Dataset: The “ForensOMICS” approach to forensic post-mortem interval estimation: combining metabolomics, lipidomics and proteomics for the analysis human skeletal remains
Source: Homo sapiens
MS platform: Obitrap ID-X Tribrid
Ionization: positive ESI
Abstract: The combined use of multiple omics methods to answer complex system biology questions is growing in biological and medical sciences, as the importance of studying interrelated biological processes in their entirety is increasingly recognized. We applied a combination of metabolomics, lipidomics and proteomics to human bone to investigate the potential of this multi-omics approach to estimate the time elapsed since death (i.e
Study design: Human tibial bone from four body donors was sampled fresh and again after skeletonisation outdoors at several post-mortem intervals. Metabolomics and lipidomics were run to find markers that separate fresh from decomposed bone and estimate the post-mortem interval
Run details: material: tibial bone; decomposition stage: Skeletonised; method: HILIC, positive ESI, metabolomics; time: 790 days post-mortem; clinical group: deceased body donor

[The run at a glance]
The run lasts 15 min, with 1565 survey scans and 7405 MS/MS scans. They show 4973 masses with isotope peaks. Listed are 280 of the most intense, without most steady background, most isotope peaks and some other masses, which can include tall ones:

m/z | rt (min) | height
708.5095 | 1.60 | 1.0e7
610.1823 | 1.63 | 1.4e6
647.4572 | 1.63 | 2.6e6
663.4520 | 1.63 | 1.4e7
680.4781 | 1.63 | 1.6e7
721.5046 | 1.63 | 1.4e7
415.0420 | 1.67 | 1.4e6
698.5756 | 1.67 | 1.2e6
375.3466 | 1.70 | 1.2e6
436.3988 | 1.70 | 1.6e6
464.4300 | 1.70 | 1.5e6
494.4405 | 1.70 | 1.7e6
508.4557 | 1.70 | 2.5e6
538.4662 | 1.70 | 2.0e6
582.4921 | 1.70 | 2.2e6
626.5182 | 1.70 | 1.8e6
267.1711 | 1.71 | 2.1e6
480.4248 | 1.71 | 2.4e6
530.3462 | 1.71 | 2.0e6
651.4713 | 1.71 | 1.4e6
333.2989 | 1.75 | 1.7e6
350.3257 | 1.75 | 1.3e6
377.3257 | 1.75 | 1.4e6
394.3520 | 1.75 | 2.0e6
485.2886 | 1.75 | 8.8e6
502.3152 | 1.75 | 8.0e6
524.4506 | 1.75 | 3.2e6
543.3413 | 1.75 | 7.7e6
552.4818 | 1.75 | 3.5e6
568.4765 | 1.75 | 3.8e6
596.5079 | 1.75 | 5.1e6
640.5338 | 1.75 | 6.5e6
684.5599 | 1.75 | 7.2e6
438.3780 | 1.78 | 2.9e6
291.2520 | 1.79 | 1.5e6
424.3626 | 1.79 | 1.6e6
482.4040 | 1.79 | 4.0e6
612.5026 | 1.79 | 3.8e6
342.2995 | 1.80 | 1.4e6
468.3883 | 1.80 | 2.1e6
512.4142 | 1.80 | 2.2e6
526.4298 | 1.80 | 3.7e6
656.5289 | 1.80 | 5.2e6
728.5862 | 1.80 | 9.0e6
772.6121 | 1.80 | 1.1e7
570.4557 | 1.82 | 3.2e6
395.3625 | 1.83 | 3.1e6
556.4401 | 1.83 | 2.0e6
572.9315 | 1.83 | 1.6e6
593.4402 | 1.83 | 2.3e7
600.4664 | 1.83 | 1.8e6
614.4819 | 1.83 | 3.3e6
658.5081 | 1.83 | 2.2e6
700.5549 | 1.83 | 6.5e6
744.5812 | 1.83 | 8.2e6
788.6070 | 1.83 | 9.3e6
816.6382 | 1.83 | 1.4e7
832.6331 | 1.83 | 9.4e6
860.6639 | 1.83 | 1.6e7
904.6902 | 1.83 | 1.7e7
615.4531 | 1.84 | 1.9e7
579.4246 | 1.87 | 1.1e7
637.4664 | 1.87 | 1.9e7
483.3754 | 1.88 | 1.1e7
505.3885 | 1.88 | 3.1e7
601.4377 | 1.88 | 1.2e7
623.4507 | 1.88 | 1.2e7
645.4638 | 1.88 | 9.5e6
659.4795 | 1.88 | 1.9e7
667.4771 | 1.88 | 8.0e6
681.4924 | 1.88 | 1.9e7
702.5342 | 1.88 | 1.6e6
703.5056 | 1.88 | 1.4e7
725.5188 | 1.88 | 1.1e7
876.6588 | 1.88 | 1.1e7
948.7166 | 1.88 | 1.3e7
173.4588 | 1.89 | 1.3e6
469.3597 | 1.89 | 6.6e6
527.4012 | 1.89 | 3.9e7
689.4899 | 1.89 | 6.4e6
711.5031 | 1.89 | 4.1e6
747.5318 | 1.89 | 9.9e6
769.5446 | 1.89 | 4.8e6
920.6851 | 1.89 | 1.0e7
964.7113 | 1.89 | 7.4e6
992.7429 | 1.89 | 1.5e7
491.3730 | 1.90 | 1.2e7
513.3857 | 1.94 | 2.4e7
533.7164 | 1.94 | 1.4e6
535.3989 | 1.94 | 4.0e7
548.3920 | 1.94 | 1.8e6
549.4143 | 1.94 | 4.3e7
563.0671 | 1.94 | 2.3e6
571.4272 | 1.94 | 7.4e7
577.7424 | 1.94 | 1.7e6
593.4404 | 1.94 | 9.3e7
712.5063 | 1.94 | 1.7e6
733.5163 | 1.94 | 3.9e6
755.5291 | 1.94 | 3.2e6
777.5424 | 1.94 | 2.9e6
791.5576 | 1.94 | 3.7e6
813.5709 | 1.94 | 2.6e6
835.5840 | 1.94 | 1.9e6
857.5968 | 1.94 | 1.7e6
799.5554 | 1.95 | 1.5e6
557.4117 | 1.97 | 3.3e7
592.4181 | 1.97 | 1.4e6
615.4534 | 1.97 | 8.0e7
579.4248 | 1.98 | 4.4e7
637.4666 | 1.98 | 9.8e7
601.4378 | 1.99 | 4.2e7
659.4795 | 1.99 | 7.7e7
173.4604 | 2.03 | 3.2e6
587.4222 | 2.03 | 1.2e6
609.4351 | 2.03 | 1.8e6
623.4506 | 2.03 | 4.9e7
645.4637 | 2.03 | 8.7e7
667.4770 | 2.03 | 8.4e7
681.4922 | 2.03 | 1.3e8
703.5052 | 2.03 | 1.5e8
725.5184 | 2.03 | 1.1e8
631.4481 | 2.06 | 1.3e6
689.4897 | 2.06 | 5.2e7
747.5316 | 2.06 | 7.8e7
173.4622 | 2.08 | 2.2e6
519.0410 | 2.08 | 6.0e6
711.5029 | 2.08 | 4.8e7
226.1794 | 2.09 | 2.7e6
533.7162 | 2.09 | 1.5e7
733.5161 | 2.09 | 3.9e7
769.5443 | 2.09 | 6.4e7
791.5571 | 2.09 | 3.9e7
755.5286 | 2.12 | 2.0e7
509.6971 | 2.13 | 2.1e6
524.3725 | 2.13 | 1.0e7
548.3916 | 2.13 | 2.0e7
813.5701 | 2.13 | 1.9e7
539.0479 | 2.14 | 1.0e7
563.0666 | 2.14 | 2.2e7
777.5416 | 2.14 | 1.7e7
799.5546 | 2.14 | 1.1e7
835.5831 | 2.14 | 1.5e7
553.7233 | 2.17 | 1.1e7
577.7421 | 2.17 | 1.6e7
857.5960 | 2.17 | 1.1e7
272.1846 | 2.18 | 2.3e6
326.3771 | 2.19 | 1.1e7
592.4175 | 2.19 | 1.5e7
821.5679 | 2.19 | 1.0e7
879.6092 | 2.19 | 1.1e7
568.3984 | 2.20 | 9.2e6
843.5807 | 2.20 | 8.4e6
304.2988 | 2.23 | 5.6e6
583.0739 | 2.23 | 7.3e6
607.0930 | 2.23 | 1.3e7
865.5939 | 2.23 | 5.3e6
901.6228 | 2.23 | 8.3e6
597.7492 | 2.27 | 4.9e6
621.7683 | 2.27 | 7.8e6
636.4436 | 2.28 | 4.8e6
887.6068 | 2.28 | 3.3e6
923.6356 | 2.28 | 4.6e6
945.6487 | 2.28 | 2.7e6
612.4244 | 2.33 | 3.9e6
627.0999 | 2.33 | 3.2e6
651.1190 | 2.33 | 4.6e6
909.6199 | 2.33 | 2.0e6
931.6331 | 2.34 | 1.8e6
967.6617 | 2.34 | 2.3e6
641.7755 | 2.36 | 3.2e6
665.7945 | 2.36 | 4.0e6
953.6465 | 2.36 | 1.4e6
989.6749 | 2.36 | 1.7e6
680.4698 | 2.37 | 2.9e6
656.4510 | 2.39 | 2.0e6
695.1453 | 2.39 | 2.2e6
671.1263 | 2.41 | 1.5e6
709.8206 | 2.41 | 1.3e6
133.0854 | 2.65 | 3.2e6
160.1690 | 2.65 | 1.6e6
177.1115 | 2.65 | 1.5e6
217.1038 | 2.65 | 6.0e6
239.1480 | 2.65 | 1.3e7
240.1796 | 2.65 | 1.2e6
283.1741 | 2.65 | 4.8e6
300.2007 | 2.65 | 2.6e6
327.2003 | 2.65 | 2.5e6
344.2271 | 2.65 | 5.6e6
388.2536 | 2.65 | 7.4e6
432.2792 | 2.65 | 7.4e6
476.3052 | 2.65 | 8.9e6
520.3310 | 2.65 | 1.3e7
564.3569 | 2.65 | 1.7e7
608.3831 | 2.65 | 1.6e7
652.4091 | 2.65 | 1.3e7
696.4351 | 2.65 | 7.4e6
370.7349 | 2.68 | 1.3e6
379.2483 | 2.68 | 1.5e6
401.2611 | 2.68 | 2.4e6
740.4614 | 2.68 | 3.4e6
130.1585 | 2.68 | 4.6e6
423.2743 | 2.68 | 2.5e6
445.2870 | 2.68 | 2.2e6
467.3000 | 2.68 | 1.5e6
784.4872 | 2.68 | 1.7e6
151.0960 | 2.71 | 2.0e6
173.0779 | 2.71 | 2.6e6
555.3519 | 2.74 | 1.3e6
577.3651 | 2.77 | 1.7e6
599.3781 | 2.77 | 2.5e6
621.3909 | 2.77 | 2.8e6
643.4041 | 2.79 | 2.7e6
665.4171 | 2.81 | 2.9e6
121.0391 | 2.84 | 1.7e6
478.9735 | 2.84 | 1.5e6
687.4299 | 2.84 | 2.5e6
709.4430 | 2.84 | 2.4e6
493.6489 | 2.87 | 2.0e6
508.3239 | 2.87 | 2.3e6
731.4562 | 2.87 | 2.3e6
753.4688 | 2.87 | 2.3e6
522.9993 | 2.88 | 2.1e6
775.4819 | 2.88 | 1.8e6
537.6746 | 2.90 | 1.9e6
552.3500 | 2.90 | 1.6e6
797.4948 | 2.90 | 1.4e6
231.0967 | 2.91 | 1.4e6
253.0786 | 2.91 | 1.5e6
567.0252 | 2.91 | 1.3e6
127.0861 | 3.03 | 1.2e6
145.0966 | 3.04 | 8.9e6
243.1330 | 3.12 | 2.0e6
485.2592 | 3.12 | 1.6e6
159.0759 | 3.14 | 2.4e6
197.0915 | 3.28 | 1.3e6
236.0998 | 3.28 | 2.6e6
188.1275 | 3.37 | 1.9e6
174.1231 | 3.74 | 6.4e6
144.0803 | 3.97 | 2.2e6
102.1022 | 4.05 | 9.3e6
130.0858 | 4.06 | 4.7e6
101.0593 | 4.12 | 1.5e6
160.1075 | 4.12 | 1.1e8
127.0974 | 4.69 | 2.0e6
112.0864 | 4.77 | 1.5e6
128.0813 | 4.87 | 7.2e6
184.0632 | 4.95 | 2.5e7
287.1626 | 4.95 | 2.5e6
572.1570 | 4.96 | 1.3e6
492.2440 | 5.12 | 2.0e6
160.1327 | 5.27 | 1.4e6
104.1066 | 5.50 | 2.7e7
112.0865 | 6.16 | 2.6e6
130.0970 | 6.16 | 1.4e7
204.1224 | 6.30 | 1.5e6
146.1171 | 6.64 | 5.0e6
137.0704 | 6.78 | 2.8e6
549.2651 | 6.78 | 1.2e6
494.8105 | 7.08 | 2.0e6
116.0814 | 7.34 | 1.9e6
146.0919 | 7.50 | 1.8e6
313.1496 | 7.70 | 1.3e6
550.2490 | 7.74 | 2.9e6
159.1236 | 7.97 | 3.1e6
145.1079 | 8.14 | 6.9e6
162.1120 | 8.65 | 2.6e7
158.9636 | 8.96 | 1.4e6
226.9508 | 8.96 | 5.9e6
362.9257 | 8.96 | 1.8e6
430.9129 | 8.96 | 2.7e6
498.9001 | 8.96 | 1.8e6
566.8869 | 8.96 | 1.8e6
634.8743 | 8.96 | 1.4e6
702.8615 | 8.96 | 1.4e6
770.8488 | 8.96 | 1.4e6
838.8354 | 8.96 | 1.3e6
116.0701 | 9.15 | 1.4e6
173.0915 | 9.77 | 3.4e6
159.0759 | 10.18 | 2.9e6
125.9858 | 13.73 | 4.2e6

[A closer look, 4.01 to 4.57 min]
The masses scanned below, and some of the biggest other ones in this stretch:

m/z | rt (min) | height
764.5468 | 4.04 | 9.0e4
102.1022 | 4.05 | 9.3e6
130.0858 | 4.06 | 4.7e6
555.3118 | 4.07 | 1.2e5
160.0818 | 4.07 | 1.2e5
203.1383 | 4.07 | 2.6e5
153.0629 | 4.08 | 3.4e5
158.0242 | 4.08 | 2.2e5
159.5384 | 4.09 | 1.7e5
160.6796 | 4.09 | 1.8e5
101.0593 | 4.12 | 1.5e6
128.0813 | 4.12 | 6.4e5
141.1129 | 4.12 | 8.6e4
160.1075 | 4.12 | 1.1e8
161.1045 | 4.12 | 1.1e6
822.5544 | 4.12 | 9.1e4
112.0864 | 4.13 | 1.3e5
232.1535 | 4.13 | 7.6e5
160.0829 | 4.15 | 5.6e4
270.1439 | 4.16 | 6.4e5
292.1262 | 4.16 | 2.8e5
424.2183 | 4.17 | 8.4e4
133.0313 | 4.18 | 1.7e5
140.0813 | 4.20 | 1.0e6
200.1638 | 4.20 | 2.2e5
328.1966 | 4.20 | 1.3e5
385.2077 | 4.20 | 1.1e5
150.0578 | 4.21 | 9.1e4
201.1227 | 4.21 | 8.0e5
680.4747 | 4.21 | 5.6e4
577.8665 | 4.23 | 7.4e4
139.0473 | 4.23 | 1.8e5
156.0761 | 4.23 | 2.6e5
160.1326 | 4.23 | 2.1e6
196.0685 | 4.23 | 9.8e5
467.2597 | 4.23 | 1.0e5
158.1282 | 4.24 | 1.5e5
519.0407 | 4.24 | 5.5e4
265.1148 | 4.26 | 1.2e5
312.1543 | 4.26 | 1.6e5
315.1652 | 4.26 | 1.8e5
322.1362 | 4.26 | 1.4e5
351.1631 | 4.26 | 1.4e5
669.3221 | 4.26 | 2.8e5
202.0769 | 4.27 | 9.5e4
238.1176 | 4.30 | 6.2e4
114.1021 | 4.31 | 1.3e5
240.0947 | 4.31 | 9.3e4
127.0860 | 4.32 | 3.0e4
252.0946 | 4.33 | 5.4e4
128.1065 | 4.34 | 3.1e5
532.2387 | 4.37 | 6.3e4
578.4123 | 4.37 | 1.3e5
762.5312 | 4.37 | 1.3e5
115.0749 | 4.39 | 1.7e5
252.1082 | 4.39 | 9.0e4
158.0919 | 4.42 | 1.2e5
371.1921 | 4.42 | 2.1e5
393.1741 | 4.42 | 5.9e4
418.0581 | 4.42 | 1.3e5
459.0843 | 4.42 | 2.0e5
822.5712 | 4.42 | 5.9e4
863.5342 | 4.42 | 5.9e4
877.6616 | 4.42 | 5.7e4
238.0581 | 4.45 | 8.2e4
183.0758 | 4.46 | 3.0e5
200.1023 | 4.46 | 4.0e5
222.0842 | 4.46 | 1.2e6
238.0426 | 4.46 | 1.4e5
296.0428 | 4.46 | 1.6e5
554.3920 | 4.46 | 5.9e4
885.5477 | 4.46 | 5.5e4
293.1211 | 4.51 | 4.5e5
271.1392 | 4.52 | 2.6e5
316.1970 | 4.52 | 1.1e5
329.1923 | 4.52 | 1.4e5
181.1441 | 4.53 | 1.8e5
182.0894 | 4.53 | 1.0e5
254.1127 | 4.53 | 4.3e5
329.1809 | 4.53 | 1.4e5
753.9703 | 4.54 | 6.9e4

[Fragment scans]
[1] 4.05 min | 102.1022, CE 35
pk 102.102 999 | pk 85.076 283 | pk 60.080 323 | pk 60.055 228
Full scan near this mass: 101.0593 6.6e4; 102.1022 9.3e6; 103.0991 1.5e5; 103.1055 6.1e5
[M+H]+ of C4H11N3; best candidate, uncertain: 2-propylguanidine, CCCN=C(N)N. Likely class: Organonitrogen compounds.
Peak assignments:
m/z 102.102 C4H12N3+ (precursor)
m/z 85.076 C4H9N2+
m/z 60.080 C3H10N+
Ranked candidates for C4H11N3 [M+H]+:
53% 2-propylguanidine, CCCN=C(N)N
47% none of these

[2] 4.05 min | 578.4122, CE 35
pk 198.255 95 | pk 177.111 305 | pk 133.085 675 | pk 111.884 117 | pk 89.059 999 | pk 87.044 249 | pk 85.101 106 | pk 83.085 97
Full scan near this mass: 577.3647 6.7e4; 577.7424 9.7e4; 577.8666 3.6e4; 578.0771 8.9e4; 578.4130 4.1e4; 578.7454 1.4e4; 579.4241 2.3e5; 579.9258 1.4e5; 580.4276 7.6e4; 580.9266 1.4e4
Not annotated. The spectrum may be mixed.

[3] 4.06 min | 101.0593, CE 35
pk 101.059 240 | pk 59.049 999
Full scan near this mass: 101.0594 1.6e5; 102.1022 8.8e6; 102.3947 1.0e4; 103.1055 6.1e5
Ion C5H9O2+, likely [M+H]+ of C5H8O2; structure open.
Peak assignments:
m/z 101.059 C5H9O2+ (precursor)
m/z 59.049 C3H7O+
Ranked candidates for C5H8O2 [M+H]+:
6% CCC(=O)C(C)=O
6% Allyl acetate, C=CCOC(C)=O
4% 2,2-dimethyl-4-methylidene-1,3-dioxetane, C=C1OC(C)(C)O1
3% but-1-en-2-yl formate, C=C(CC)OC=O
81% none of these

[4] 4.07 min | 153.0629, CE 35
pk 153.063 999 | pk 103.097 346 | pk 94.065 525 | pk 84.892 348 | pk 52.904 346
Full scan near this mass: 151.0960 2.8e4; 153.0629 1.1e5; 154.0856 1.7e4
Composition C5H10N2NaO2+; not identified further. This ion alone may not settle the call. Some main peaks are unassigned, so the spectrum may be mixed.

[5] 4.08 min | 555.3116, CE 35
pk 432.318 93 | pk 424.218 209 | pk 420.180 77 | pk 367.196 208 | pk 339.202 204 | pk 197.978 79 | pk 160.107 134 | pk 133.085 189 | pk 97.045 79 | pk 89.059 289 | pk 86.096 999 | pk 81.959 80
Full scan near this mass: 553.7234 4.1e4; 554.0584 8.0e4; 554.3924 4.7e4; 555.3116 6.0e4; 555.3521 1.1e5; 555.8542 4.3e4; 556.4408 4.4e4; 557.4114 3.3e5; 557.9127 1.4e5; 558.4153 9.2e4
Ion formula probably C25H43N6O8+. This ion alone may not settle the call. The spectrum may be mixed.
Peak assignments:
m/z 367.196 C17H27N4O5+
m/z 339.202 C18H29NO5+•
m/z 160.107 C6H14N3O2+
m/z 133.085 C6H13O3+
m/z 89.059 C4H9O2+
m/z 86.096 C5H12N+

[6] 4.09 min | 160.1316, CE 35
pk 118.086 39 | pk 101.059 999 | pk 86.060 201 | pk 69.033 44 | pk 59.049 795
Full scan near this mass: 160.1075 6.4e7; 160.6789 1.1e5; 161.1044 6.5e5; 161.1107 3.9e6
Losses from the precursor: C3H9N to 101.059. The spectrum may be mixed.

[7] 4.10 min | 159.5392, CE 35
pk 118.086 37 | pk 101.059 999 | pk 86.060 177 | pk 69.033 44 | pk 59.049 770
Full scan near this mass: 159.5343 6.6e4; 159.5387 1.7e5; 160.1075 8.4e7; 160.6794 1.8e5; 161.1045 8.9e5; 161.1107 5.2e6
No annotation. The spectrum may be mixed.

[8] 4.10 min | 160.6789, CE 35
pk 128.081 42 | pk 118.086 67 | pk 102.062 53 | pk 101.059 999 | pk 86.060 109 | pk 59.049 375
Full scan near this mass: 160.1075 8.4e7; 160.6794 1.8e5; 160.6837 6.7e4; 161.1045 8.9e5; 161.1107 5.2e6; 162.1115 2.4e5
Unknown. The spectrum may be mixed.

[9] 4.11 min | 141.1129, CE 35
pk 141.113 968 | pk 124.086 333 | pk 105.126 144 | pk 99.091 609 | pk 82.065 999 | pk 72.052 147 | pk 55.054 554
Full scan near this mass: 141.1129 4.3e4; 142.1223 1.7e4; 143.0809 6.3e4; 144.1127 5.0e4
[M+H]+ of C6H12N4; best candidate, uncertain: 2-(4-cyanobutyl)guanidine, N#CCCCCN=C(N)N.
Peak assignments:
m/z 141.113 C6H13N4+ (precursor)
m/z 124.086 C6H10N3+
m/z 99.091 C5H11N2+
m/z 82.065 C5H8N+
m/z 55.054 C4H7+
Ranked candidates for C6H12N4 [M+H]+:
67% 2-(4-cyanobutyl)guanidine, N#CCCCCN=C(N)N
33% none of these

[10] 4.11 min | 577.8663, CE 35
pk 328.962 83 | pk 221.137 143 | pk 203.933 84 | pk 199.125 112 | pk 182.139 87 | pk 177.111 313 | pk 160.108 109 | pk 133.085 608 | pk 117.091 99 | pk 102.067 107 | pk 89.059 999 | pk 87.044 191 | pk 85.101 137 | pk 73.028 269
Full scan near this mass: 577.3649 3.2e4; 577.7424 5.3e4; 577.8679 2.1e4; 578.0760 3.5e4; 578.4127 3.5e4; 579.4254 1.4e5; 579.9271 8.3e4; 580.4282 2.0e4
Unknown. The spectrum may be mixed.

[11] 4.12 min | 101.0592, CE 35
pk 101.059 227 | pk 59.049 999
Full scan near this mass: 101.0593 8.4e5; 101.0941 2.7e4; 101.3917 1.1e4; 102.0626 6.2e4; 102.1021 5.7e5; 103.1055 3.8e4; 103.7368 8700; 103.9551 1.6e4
Composition C5H9O2+; not identified further. A better scan would help confirm this.
Peak assignments:
m/z 101.059 C5H9O2+ (precursor)
m/z 59.049 C3H7O+
Ranked candidates for C5H8O2 [M+H]+:
10% CCC(=O)C(C)=O
7% Allyl acetate, C=CCOC(C)=O
3% 2,2-dimethyl-4-methylidene-1,3-dioxetane, C=C1OC(C)(C)O1
3% but-1-en-2-yl formate, C=C(CC)OC=O
77% none of these

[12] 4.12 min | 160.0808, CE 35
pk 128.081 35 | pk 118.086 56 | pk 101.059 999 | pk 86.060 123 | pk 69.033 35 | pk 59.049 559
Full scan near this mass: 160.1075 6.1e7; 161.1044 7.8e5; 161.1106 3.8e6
Not annotated. The spectrum may be mixed.

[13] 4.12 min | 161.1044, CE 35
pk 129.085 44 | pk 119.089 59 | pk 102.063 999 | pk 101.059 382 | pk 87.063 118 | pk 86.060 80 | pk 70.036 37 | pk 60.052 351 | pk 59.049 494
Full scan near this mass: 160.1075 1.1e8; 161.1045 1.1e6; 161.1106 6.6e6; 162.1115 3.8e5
Not annotated. The spectrum may be mixed.

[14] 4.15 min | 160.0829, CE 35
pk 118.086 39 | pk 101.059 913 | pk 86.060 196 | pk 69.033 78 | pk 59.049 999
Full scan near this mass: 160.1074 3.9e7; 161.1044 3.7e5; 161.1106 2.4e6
Unassigned. The spectrum may be mixed.

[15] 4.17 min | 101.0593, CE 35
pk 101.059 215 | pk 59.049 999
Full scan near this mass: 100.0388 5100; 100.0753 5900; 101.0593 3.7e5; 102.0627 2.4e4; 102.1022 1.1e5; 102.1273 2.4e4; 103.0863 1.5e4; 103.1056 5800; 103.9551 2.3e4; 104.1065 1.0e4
Composition C5H9O2+; not identified further. Possibly formed in the source.
Peak assignments:
m/z 101.059 C5H9O2+ (precursor)
m/z 59.049 C3H7O+

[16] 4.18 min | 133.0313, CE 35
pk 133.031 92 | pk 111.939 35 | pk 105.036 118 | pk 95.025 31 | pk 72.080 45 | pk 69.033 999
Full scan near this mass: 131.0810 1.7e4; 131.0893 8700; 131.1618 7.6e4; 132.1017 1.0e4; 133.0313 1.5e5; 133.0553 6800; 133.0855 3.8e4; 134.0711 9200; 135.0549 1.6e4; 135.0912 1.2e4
Ion formula probably C5H9O2S+.
Peak assignments:
m/z 133.031 C5H9O2S+ (precursor)
m/z 105.036 C4H9OS+
m/z 69.033 C4H5O+
Ranked candidates for C5H8O2S [M+H]+:
29% methylsulfanyl 2-methylprop-2-enoate, C=C(C)C(=O)OSC
71% none of these

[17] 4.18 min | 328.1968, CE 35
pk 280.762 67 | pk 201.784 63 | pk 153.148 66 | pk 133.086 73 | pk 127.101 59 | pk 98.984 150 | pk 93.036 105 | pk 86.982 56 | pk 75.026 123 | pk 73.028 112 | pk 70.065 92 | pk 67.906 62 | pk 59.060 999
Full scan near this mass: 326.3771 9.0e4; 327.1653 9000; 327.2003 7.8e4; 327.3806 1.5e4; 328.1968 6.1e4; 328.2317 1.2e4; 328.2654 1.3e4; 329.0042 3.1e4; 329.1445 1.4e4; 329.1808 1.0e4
Ion formula probably C14H26N5O4+. This ion alone may not settle the call.
Peak assignments:
m/z 73.028 C3H5O2+
m/z 70.065 C4H8N+
m/z 59.060 C2H7N2+

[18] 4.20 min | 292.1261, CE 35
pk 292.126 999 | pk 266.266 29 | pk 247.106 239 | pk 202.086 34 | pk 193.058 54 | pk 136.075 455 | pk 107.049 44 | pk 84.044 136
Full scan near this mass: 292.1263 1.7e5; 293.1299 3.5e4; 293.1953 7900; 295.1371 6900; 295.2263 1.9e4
Composition C12H19N3NaO4+; not identified further. A better scan would help confirm this.
Peak assignments:
m/z 292.126 C12H19N3NaO4+ (precursor)
m/z 202.086 C12H12NO2+
m/z 193.058 C7H10N2NaO3+
m/z 136.075 C8H10NO+
m/z 107.049 C7H7O+
m/z 84.044 C4H6NO+

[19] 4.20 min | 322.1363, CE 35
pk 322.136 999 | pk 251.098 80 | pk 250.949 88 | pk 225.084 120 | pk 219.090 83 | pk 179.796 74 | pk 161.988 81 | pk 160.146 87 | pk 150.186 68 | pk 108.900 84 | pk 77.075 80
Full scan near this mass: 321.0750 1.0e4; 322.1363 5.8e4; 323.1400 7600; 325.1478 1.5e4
Ion formula probably C13H21N3NaO5+. A better scan would help confirm this.

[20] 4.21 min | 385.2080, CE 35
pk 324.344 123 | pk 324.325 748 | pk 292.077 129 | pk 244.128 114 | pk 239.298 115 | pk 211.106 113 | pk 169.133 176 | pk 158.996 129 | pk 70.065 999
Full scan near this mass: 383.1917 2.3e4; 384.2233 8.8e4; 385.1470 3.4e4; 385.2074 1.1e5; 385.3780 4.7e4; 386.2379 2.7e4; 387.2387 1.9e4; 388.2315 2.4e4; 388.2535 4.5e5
No annotation.

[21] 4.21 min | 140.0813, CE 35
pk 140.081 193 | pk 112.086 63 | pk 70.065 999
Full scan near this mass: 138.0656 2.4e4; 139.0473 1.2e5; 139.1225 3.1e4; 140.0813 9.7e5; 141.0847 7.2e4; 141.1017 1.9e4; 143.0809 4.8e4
Ion C6H10N3O+, likely [M+H]+ of C6H9N3O; structure open.
Peak assignments:
m/z 140.081 C6H10N3O+ (precursor)
m/z 112.086 C5H10N3+
m/z 70.065 C4H8N+

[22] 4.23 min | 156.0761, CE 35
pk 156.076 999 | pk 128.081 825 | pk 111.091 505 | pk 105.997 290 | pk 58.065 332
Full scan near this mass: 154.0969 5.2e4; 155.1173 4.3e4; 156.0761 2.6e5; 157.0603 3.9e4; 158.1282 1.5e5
Ion C6H10N3O2+, likely [M+H]+ of C6H9N3O2; structure open.
Peak assignments:
m/z 156.076 C6H10N3O2+ (precursor)
m/z 128.081 C5H10N3O+
m/z 58.065 C3H8N+

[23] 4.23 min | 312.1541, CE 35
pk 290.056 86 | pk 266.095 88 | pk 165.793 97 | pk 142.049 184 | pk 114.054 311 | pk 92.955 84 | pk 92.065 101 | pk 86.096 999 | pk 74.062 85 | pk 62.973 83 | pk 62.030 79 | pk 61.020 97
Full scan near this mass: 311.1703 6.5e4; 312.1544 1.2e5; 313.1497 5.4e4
Ion formula probably C14H22N3O5+. A better scan would help confirm this.
Peak assignments:
m/z 142.049 C6H8NO3+
m/z 114.054 C5H8NO2+
m/z 86.096 C5H12N+

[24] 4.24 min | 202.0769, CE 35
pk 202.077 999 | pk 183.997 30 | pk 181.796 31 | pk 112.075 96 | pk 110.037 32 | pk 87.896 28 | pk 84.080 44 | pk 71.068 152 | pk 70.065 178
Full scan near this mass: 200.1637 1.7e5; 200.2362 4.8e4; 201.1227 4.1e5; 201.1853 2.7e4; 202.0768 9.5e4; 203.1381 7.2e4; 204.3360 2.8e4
No annotation.

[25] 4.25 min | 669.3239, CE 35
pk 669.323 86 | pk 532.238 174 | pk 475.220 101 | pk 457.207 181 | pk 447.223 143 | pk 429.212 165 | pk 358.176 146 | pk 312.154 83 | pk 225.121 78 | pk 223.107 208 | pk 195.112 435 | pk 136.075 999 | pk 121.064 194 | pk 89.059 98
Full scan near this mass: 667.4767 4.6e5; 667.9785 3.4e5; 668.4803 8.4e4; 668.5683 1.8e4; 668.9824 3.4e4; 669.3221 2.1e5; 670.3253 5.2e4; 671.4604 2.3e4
Ion formula probably C33H45N6O9+.
Peak assignments:
m/z 669.323 C33H45N6O9+ (precursor)
m/z 532.238 C25H34N5O8+
m/z 475.220 C28H31N2O5+
m/z 457.207 C23H29N4O6+
m/z 312.154 C14H22N3O5+
m/z 225.121 C11H17N2O3+
m/z 223.107 C11H15N2O3+
m/z 195.112 C10H15N2O2+
m/z 136.075 C8H10NO+
m/z 121.064 C8H9O+
Ranked candidates for C33H44N6O9 [M+H]+:
15% CC(C)CC(NC(=O)C1CCC(=O)N1)C(=O)NC(CO)C(=O)NC(Cc1ccc(O)cc1)C(=O)NCC(=O)NCCc1ccc(O)cc1 (in silico)
85% none of these

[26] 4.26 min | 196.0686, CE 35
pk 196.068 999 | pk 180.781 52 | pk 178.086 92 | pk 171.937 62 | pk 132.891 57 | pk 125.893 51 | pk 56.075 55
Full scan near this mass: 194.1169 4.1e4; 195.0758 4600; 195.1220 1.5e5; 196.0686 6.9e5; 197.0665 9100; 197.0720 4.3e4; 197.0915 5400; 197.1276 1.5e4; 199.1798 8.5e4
Composition C6H11N3NaO3+; not identified further. This ion alone may not settle the call.

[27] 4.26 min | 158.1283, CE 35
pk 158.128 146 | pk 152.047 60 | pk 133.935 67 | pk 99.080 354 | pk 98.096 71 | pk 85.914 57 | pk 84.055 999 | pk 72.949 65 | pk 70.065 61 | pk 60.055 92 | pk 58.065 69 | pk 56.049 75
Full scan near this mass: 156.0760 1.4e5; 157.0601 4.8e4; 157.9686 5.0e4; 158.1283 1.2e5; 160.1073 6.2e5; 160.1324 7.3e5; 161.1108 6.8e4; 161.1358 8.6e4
Ion C7H16N3O+, likely [M+H]+ of C7H15N3O; structure open.
Peak assignments:
m/z 158.128 C7H16N3O+ (precursor)
m/z 99.080 C6H11O+
m/z 98.096 C6H12N+
m/z 84.055 C3H6N3+
m/z 70.065 C4H8N+
m/z 58.065 C3H8N+
m/z 56.049 C3H6N+
Ranked candidates for C7H15N3O [M+H]+:
45% 2-(5-oxohexyl)guanidine, CC(=O)CCCCN=C(N)N
55% none of these

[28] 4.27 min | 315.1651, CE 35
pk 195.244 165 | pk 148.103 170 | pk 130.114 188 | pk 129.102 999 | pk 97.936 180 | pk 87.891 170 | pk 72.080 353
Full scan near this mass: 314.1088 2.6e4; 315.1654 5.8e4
No annotation.

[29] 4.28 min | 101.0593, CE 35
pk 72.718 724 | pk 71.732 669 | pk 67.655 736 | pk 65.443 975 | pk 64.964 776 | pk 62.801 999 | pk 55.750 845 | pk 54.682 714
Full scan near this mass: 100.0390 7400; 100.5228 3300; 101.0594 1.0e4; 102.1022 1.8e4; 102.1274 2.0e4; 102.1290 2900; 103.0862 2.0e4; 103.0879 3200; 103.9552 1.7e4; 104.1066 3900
Composition C5H9O2+; not identified further. A better scan would help confirm this. Some main peaks are unassigned, so the spectrum may be mixed.

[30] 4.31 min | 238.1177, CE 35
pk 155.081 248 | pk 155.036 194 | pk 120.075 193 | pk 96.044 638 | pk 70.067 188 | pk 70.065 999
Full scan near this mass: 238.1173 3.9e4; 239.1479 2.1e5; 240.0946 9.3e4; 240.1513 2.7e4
Ion C11H16N3O3+, likely [M+H]+ of C11H15N3O3; structure open. Likely class: Carboxylic acids and derivatives. A better scan would help confirm this.
Peak assignments:
m/z 155.081 C7H11N2O2+
m/z 120.075 C3H10N3O2+
m/z 96.044 C5H6NO+
m/z 70.065 C4H8N+

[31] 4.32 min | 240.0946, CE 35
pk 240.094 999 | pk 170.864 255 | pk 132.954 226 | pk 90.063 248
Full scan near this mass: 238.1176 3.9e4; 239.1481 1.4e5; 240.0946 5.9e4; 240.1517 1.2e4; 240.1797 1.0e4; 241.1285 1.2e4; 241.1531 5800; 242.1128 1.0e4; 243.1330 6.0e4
Ion formula probably C8H15N3NaO4+. This ion alone may not settle the call.

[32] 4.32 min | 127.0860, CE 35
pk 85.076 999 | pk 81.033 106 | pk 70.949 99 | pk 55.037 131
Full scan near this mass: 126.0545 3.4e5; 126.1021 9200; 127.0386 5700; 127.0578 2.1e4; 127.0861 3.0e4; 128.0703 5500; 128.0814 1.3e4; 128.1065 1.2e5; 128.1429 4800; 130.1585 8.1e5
Ion C6H11N2O+, likely [M+H]+ of C6H10N2O; structure open. The spectrum may be mixed.
Peak assignments:
m/z 85.076 C4H9N2+
m/z 81.033 C5H5O+

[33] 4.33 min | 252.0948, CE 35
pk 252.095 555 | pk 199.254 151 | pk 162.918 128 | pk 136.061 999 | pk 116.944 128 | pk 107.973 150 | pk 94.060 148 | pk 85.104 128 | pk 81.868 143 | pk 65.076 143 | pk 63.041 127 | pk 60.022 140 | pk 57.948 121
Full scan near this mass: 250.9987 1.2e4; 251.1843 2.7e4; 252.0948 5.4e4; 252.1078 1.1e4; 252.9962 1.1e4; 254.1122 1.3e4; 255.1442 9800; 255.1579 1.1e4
Ion formula probably C9H15N3NaO4+. This ion alone may not settle the call.

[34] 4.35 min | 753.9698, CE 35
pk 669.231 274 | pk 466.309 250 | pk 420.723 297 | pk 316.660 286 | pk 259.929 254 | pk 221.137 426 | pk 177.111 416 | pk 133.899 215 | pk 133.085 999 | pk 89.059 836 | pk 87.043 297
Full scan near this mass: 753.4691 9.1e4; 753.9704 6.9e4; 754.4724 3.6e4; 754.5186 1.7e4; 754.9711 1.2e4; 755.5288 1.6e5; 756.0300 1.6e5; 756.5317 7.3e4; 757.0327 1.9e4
Not annotated. The spectrum may be mixed.

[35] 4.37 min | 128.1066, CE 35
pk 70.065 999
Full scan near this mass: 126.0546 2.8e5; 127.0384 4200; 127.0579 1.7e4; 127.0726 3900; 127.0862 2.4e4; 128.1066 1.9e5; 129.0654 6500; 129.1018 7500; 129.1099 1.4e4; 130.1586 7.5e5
Ion C7H14NO+, likely [M+H]+ of C7H13NO; structure open.
Peak assignments:
m/z 70.065 C4H8N+

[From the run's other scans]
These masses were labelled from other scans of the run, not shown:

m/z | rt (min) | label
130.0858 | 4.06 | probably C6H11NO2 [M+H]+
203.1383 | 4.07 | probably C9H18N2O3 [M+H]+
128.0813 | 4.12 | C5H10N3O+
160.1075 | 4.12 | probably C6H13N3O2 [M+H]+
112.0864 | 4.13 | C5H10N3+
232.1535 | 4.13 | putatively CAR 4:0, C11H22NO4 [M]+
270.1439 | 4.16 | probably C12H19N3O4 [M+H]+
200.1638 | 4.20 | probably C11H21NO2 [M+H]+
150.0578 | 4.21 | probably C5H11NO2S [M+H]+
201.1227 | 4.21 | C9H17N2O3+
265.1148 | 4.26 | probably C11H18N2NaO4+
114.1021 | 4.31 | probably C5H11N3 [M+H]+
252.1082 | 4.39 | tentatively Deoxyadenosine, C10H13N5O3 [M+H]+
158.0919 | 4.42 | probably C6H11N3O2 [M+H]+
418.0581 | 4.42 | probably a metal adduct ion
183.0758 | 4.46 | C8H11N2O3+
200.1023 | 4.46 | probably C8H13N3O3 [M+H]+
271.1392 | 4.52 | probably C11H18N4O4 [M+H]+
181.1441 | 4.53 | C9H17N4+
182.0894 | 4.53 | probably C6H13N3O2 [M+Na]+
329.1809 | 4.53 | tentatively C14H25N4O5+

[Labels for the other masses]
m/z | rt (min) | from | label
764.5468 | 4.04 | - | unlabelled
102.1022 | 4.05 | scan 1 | tentatively 2-propylguanidine, C4H11N3 [M+H]+
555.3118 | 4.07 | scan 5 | tentatively C25H43N6O8+ (the spectrum may be mixed)
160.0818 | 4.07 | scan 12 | unlabelled
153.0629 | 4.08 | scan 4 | probably C5H10N2NaO2+ (the spectrum may be mixed)
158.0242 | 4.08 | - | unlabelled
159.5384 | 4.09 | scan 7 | unlabelled
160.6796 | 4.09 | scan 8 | unlabelled
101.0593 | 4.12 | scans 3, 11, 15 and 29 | probably C5H8O2 [M+H]+
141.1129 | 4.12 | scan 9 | tentatively 2-(4-cyanobutyl)guanidine, C6H12N4 [M+H]+
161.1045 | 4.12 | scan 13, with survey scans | probably an isotope peak of 160.1075
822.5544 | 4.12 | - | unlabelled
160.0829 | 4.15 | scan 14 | unlabelled
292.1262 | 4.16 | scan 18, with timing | probably [M+Na]+ of the molecule that gives 270.1439 (C12H19N3O4)
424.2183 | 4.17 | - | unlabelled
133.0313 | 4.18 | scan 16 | tentatively C5H9O2S+
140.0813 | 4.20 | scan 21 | probably C6H9N3O [M+H]+
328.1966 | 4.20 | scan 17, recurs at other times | tentatively C14H26N5O4+ (perhaps background, or a peak's tail)
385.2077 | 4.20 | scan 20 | unlabelled
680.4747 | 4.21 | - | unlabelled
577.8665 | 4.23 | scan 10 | unlabelled
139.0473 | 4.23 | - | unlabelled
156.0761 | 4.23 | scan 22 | probably C6H9N3O2 [M+H]+
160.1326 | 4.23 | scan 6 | unlabelled
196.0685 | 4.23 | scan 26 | probably C6H11N3NaO3+
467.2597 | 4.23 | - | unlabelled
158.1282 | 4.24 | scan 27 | probably C7H15N3O [M+H]+
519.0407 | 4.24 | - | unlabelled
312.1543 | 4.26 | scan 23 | tentatively C14H22N3O5+
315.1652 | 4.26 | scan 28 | unlabelled
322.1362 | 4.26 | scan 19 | tentatively C13H21N3NaO5+
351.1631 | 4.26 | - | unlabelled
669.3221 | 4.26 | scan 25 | tentatively C33H45N6O9+
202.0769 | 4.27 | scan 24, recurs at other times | unlabelled (perhaps background, or a peak's tail)
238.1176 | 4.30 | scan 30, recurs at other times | probably C11H15N3O3 [M+H]+ (perhaps background, or a peak's tail)
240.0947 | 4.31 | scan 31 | tentatively C8H15N3NaO4+
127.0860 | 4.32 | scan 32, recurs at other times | probably C6H10N2O [M+H]+ (the spectrum may be mixed) (perhaps background, or a peak's tail)
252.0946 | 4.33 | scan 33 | tentatively C9H15N3NaO4+
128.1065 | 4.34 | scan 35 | probably C7H13NO [M+H]+
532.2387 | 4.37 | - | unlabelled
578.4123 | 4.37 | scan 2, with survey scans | probably an isotope peak of 578.0768
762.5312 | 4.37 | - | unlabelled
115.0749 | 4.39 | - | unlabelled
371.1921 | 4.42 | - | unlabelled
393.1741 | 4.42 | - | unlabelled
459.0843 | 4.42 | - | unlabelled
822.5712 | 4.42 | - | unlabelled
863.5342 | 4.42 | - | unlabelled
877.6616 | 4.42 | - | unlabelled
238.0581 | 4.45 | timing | probably [M+K]+ of the molecule that gives 200.1023 (C8H13N3O3)
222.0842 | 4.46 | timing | probably [M+Na]+ of the molecule that gives 200.1023 (C8H13N3O3)
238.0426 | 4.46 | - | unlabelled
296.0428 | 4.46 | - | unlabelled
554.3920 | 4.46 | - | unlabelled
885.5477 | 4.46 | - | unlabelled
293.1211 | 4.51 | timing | probably [M+Na]+ of the molecule that gives 271.1392 (C11H18N4O4)
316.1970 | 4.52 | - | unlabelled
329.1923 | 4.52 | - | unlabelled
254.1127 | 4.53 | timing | probably [M+H-NH3]+ of the molecule that gives 271.1392 (C11H18N4O4)
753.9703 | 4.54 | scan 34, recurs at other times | unlabelled (perhaps background, or a peak's tail)

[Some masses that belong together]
- At 4.16 min, 2 masses probably come from one molecule, C12H19N3O4: 270.1439 [M+H]+ and 292.1262 [M+Na]+.
- At 4.46 min, 3 masses probably come from one molecule, C8H13N3O3: 200.1023 [M+H]+, 222.0842 [M+Na]+ and 238.0581 [M+K]+.
- At 4.52 min, 3 masses probably come from one molecule, C11H18N4O4: 271.1392 [M+H]+, 293.1211 [M+Na]+ and 254.1127 [M+H-NH3]+.